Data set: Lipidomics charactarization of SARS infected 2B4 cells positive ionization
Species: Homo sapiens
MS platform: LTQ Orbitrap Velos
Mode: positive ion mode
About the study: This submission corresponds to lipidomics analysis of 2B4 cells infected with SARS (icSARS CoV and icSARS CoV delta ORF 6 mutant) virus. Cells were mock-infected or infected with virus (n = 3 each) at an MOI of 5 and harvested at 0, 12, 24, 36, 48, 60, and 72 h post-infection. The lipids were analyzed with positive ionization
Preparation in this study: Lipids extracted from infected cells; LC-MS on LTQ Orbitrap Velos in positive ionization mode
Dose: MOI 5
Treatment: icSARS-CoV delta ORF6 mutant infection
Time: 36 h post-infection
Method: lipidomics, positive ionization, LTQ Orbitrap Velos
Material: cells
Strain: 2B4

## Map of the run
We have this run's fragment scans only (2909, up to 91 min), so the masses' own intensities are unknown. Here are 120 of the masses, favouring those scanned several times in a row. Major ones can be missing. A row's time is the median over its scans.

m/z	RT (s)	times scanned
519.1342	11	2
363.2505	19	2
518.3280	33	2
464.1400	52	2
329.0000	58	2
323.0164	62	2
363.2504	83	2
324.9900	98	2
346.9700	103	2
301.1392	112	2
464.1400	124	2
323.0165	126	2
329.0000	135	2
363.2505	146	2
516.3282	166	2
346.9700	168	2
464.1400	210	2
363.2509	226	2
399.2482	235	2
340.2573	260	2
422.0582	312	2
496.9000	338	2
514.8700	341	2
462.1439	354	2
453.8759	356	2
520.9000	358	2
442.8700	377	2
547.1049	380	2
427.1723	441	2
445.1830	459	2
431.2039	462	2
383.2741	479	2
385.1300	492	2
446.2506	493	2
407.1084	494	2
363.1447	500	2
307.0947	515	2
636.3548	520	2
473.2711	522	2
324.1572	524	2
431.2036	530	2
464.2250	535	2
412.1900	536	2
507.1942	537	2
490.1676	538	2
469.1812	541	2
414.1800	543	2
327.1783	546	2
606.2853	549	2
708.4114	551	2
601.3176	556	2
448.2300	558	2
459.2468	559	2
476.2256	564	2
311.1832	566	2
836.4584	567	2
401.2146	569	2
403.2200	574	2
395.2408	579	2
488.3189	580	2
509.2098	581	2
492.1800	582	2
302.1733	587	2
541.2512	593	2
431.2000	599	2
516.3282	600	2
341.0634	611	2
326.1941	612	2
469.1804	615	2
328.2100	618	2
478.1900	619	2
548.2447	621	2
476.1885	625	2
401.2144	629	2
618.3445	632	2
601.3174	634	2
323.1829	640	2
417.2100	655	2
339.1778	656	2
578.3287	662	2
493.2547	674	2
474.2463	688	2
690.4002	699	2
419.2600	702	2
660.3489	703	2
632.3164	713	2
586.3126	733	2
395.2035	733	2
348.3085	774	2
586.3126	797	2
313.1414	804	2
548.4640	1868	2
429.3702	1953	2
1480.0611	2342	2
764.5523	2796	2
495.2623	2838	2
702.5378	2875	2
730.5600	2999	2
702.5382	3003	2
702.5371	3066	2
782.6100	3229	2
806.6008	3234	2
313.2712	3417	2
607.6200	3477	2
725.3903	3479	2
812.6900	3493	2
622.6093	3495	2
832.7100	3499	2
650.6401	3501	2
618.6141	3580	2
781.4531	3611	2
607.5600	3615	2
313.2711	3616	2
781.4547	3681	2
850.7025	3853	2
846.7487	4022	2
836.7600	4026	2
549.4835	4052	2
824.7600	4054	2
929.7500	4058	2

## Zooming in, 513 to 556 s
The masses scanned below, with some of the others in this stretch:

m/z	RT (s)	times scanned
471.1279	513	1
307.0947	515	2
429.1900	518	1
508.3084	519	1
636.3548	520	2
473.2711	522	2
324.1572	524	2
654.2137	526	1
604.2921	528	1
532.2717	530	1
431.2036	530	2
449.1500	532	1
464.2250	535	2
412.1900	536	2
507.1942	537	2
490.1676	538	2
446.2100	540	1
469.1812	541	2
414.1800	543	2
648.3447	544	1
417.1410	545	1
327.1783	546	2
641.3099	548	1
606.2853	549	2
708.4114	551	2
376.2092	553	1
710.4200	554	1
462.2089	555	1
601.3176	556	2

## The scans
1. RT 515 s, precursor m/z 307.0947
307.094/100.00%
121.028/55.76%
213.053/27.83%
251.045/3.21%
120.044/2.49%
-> C19H15O4+; most likely C19H14O4 as [M+H]+. No structure assigned. Confidence 0.92. Class: Benzene and substituted derivatives.
Fragment ions: 121.028 = C7H5O2+; 213.053 = C13H9O3+ (loss of C6H6O); 307.094 = C19H15O4+ (precursor)
Structure candidates for C19H14O4 [M+H]+, most likely first: O=C(c1ccc(O)cc1)c1ccc(O)cc1-c1ccc(O)cc1, p=16%; [4-(4-hydroxyphenoxy)phenyl]-(4-hydroxyphenyl)methanone, O=C(c1ccc(O)cc1)c1ccc(Oc2ccc(O)cc2)cc1, p=4%; none of these, p=80%

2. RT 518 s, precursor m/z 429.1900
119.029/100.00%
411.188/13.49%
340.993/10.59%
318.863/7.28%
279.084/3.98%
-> Tentative composition C24H29O7+. Another ion of the same compound would help confirm this. Much of the strong signal is not assigned to this ion.

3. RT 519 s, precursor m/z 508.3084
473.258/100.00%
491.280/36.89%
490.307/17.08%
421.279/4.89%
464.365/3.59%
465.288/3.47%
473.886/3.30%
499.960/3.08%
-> Precursor loses NH3 to 491.280. Tentative formulas, best first: C24H46NO10+ 0.39; C28H43N3NaO4+ 0.09. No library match.

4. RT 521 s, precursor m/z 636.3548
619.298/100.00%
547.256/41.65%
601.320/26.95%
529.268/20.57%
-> Ion formula C30H54NO13+; adduct and structure open. A better scan would help confirm this. Much of the strong signal is not assigned to this ion.

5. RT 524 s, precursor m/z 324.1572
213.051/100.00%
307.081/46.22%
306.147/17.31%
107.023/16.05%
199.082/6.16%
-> C20H22NO3+; most likely C20H18O3 as [M+NH4]+. No structure assigned. A better scan would help confirm this. Confidence 0.80.
Fragment ions: 213.051 = C13H9O3+; 306.147 = C20H20NO2+ (loss of H2O)

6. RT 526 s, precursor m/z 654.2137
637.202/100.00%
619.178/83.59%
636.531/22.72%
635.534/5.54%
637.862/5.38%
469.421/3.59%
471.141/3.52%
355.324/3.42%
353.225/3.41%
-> Precursor loses H2O + NH3 to 619.178. Tentative formulas, best first: C31H37NNaO13+ 0.12. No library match.

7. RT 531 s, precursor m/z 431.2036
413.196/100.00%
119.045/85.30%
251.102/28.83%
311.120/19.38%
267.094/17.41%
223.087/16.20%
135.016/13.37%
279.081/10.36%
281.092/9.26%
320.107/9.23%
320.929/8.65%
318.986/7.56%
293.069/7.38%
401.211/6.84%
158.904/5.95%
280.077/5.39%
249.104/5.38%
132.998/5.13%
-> Tentative composition C24H31O7+. A better scan would help confirm this. Much of the strong signal is not assigned to this ion.

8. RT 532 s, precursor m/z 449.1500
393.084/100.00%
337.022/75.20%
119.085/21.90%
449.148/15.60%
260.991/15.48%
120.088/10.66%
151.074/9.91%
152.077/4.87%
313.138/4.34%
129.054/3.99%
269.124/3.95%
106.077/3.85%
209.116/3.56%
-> Tentative composition C19H31O8P2+. A better scan would help confirm this. Confidence 0.62.
Fragment ions: 119.085 = C9H11+; 151.074 = C9H11O2+; 260.991 = C5H11O8P2+; 337.022 = C11H15O8P2+; 393.084 = C15H23O8P2+ (loss of C4H8); 449.148 = C19H31O8P2+ (precursor)
Structure candidates for C19H30O8P2 [M+H]+, most likely first: CC(C)(C)c1ccc(OP2(=O)OCC3(COP(=O)(O)OC3)CO2)c(C(C)(C)C)c1, p=28%; none of these, p=72%

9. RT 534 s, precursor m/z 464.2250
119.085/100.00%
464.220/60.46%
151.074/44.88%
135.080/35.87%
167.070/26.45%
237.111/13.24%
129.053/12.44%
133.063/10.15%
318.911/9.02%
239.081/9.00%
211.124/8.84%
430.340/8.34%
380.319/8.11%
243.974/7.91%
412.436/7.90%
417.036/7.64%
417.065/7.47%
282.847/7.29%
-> Tentative composition C24H34NO8+. Confidence 0.86.
Fragment ions: 119.085 = C9H11+; 129.053 = C6H9O3+; 133.063 = C9H9O+; 135.080 = C9H11O+; 151.074 = C9H11O2+; 167.070 = C9H11O3+; 237.111 = C13H17O4+; 464.220 = C24H34NO8+ (precursor)

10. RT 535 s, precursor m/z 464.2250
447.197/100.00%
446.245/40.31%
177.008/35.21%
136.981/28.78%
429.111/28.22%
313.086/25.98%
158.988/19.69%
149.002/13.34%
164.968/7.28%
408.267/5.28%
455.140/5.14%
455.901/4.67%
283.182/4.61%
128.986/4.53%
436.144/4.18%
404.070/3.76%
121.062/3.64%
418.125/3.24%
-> Tentative composition C24H34NO8+. A better scan would help confirm this. Much of the strong signal is not assigned to this ion.

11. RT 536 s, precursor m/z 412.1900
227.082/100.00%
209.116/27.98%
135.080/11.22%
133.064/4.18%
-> [M+NH4]+ of C21H27ClO5; best candidate, uncertain: CC(C)(c1ccc(OCC(O)CO)cc1)c1ccc(OCC(O)CCl)cc1. A better scan would help confirm this. Confidence 0.65.
Fragment ions: 133.064 = C9H9O+; 135.080 = C9H11O+; 209.116 = C12H17O3+; 227.082 = C12H16ClO2+
Structure candidates for C21H27ClO5 [M+NH4]+, most likely first: CC(C)(c1ccc(OCC(O)CO)cc1)c1ccc(OCC(O)CCl)cc1, p=65%; none of these, p=35%

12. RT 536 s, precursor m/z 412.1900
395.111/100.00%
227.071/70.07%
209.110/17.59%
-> Tentative composition C21H31ClNO5+. A better scan would help confirm this. Much of the strong signal is not assigned to this ion.

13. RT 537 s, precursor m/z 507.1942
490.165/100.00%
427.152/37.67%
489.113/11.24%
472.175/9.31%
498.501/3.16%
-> Precursor loses NH3 to 490.165. Tentative formulas, best first: C25H29F2N2O7+ 0.15; C19H31N4O12+ 0.09. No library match.

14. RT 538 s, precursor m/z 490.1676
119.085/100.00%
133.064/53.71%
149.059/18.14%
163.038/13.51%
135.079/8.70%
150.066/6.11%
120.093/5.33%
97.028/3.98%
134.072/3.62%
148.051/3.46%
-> Tentative formulas, best first: C24H28NO10+ 0.20. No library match.

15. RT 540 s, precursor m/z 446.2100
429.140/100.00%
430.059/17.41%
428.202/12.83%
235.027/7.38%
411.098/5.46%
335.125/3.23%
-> Tentative composition C24H32NO7+. A better scan would help confirm this. Much of the strong signal is not assigned to this ion.

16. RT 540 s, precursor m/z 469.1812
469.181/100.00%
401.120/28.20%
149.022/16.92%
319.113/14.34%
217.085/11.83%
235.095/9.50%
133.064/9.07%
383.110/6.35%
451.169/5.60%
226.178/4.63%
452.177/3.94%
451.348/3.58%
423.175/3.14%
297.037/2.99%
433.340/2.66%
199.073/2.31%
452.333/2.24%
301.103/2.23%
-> Tentative composition C24H30NaO8+. Confidence 0.58.
Fragment ions: 133.064 = C9H9O+; 149.022 = C8H5O3+; 297.037 = C14H10NaO6+; 423.175 = C23H28NaO6+ (loss of CH2O2); 451.169 = C24H28NaO7+ (loss of H2O); 469.181 = C24H30NaO8+ (precursor)

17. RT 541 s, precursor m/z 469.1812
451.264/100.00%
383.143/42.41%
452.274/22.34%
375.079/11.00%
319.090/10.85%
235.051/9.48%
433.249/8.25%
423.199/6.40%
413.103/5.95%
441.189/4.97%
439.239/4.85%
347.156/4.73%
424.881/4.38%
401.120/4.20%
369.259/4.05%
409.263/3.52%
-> Tentative composition C24H30NaO8+. A better scan would help confirm this. Much of the strong signal is not assigned to this ion.

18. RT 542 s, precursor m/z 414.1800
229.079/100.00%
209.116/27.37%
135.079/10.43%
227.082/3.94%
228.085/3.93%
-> Tentative formulas, best first: C22H28N3O3S+ 0.09. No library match.

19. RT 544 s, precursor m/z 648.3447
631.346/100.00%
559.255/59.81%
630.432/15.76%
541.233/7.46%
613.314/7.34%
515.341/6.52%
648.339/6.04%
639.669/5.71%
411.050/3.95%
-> C33H50N3O10+; most likely C33H46N2O10 as [M+NH4]+. No structure assigned. A better scan would help confirm this. Confidence 0.78.
Fragment ions: 515.341 = C30H47N2O5+; 559.255 = C30H39O10+ (loss of C3H11N3); 613.314 = C33H45N2O9+ (loss of H2O + NH3); 648.339 = C33H50N3O10+ (precursor)

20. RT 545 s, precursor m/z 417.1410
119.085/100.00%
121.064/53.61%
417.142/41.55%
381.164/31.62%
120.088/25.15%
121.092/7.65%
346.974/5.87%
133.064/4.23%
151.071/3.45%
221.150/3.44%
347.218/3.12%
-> C21H27ClNaO5+; most likely C21H27ClO5 as [M+Na]+. No structure assigned. Confidence 0.91.
Fragment ions: 119.085 = C9H11+; 121.064 = C8H9O+; 133.064 = C9H9O+; 381.164 = C21H26NaO5+ (loss of HCl); 417.142 = C21H27ClNaO5+ (precursor)
Structure candidates for C21H27ClO5 [M+Na]+, most likely first: CC(C)(c1ccc(OCC(O)CO)cc1)c1ccc(OCC(O)CCl)cc1, p=24%; CC12C=CC(=O)C=C1CCC1C2C(O)CC2(C)C1CC(O)C2(O)C(=O)CCl, p=21%; CC12C=CC(=O)C=C1C(Cl)CC1C2C(O)CC2(C)C1CCC2(O)C(=O)CO, p=20%; Loteprednol, CC12C=CC(=O)C=C1CCC1C2C(O)CC2(C)C1CCC2(O)C(=O)OCCl, p=5%; none of these, p=30%

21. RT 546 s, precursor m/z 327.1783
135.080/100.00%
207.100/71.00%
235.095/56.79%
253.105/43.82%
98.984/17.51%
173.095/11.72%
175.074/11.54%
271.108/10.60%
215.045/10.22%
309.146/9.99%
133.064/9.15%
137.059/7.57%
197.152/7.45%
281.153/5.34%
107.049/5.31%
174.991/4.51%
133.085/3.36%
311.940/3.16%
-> C17H27O6+; most likely C17H26O6 as [M+H]+. No structure assigned. A better scan would help confirm this. Confidence 0.73.
Fragment ions: 107.049 = C7H7O+; 133.064 = C9H9O+; 135.080 = C9H11O+; 137.059 = C8H9O2+; 173.095 = C12H13O+; 175.074 = C11H11O2+; 197.152 = C12H21O2+; 207.100 = C12H15O3+; 253.105 = C13H17O5+ (loss of C4H10O)

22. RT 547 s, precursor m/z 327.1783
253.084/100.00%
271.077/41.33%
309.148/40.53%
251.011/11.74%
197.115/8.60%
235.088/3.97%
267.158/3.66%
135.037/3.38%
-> Tentative composition C17H27O6+. A better scan would help confirm this. Much of the strong signal is not assigned to this ion.

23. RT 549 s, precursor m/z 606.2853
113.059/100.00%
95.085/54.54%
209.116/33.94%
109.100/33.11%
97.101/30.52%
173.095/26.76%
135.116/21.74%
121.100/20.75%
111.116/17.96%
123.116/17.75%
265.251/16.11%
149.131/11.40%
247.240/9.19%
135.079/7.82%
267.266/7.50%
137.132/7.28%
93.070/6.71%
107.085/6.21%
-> C31H44NO11+; most likely C31H40O11 as [M+NH4]+. No structure assigned. Confidence 0.75.
Fragment ions: 93.070 = C7H9+; 95.085 = C7H11+; 97.101 = C7H13+; 107.085 = C8H11+; 109.100 = C8H13+; 111.116 = C8H15+; 113.059 = C6H9O2+; 121.100 = C9H13+; 123.116 = C9H15+; 135.079 = C9H11O+; 135.116 = C10H15+; 137.132 = C10H17+; 149.131 = C11H17+; 173.095 = C12H13O+; 209.116 = C12H17O3+; 247.240 = C18H31+; 265.251 = C18H33O+; 267.266 = C18H35O+

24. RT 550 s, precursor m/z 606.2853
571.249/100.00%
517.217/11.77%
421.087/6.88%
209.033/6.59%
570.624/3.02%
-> C31H44NO11+; most likely C31H40O11 as [M+NH4]+. No structure assigned. A better scan would help confirm this. Confidence 0.74.
Fragment ions: 517.217 = C31H33O7+; 571.249 = C31H39O10+ (loss of H2O + NH3)

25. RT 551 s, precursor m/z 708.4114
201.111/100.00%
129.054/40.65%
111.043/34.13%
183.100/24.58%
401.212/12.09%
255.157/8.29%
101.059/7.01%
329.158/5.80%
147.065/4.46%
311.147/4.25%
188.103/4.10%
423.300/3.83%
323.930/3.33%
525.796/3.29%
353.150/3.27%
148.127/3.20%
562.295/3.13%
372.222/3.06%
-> C34H62NO14+; most likely C34H58O14 as [M+NH4]+. No structure assigned. Confidence 0.89.
Fragment ions: 101.059 = C5H9O2+; 111.043 = C6H7O2+; 129.054 = C6H9O3+; 147.065 = C6H11O4+; 183.100 = C10H15O3+; 201.111 = C10H17O4+; 255.157 = C14H23O4+; 311.147 = C16H23O6+; 329.158 = C16H25O7+; 401.212 = C20H33O8+
Structure candidates for C34H58O14 [M+NH4]+, most likely first: O=C(CCCCC(=O)OCCCCOC(=O)CCCCC(=O)OCCCCOC(=O)CCCCC(=O)OCCCCO)OCCCCO (in silico), p=14%; none of these, p=86%

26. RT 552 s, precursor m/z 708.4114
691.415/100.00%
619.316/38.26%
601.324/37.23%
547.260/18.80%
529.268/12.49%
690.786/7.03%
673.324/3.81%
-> Ion formula C34H62NO14+; adduct and structure open. A better scan would help confirm this. Confidence 0.90.

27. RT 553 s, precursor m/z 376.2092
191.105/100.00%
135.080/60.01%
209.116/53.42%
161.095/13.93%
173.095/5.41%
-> [M+NH4]+ of Bisphenol A (2,3-dihydroxypropyl) glycidyl ether (C21H26O5); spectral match. CC(C)(c1ccc(OCC(O)CO)cc1)c1ccc(OCC2CO2)cc1 A positional isomer or stereoisomer could give the same spectrum.
Fragment ions: 135.080 = C9H11O+; 161.095 = C11H13O+; 173.095 = C12H13O+; 191.105 = C12H15O2+ (*C(C)(C)c1ccc(OCC2CO2)cc1); 209.116 = C12H17O3+ (*C(C)(C)c1ccc(OCC(O)CO)cc1)

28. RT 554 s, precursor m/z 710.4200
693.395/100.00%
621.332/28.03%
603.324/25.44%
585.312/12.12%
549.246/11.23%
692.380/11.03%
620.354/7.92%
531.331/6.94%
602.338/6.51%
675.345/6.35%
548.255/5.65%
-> Tentative composition C34H62NO14+. What was isolated is the M+2 isotope of that ion.

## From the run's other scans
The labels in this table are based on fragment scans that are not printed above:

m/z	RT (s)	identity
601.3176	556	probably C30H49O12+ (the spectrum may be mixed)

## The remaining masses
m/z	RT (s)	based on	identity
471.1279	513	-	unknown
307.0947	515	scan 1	probably C19H14O4 [M+H]+
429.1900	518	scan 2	tentatively C24H29O7+ (the spectrum may be mixed)
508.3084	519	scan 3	unknown
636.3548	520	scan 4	probably C30H54NO13+ (the spectrum may be mixed)
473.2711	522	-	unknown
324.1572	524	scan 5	probably C20H18O3 [M+NH4]+
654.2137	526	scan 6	unknown
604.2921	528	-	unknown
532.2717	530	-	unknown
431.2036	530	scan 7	tentatively C24H31O7+ (the spectrum may be mixed)
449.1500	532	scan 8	tentatively C19H31O8P2+
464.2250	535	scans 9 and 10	tentatively C24H34NO8+
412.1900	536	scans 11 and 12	tentatively CC(C)(c1ccc(OCC(O)CO)cc1)c1ccc(OCC(O)CCl)cc1, C21H27ClO5 [M+NH4]+
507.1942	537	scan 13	unknown
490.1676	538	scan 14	unknown
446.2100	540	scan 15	tentatively C24H32NO7+ (the spectrum may be mixed)
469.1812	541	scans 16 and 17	tentatively C24H30NaO8+
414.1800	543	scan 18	unknown
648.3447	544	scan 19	probably C33H46N2O10 [M+NH4]+
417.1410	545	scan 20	probably C21H27ClO5 [M+Na]+
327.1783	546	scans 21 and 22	probably C17H26O6 [M+H]+
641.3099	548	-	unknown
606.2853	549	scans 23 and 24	probably C31H40O11 [M+NH4]+
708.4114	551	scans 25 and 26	probably C34H58O14 [M+NH4]+
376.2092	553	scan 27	putatively Bisphenol A (2,3-dihydroxypropyl) glycidyl ether, C21H26O5 [M+NH4]+, usually a lab contaminant
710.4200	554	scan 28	perhaps an isotope peak of C34H62NO14+
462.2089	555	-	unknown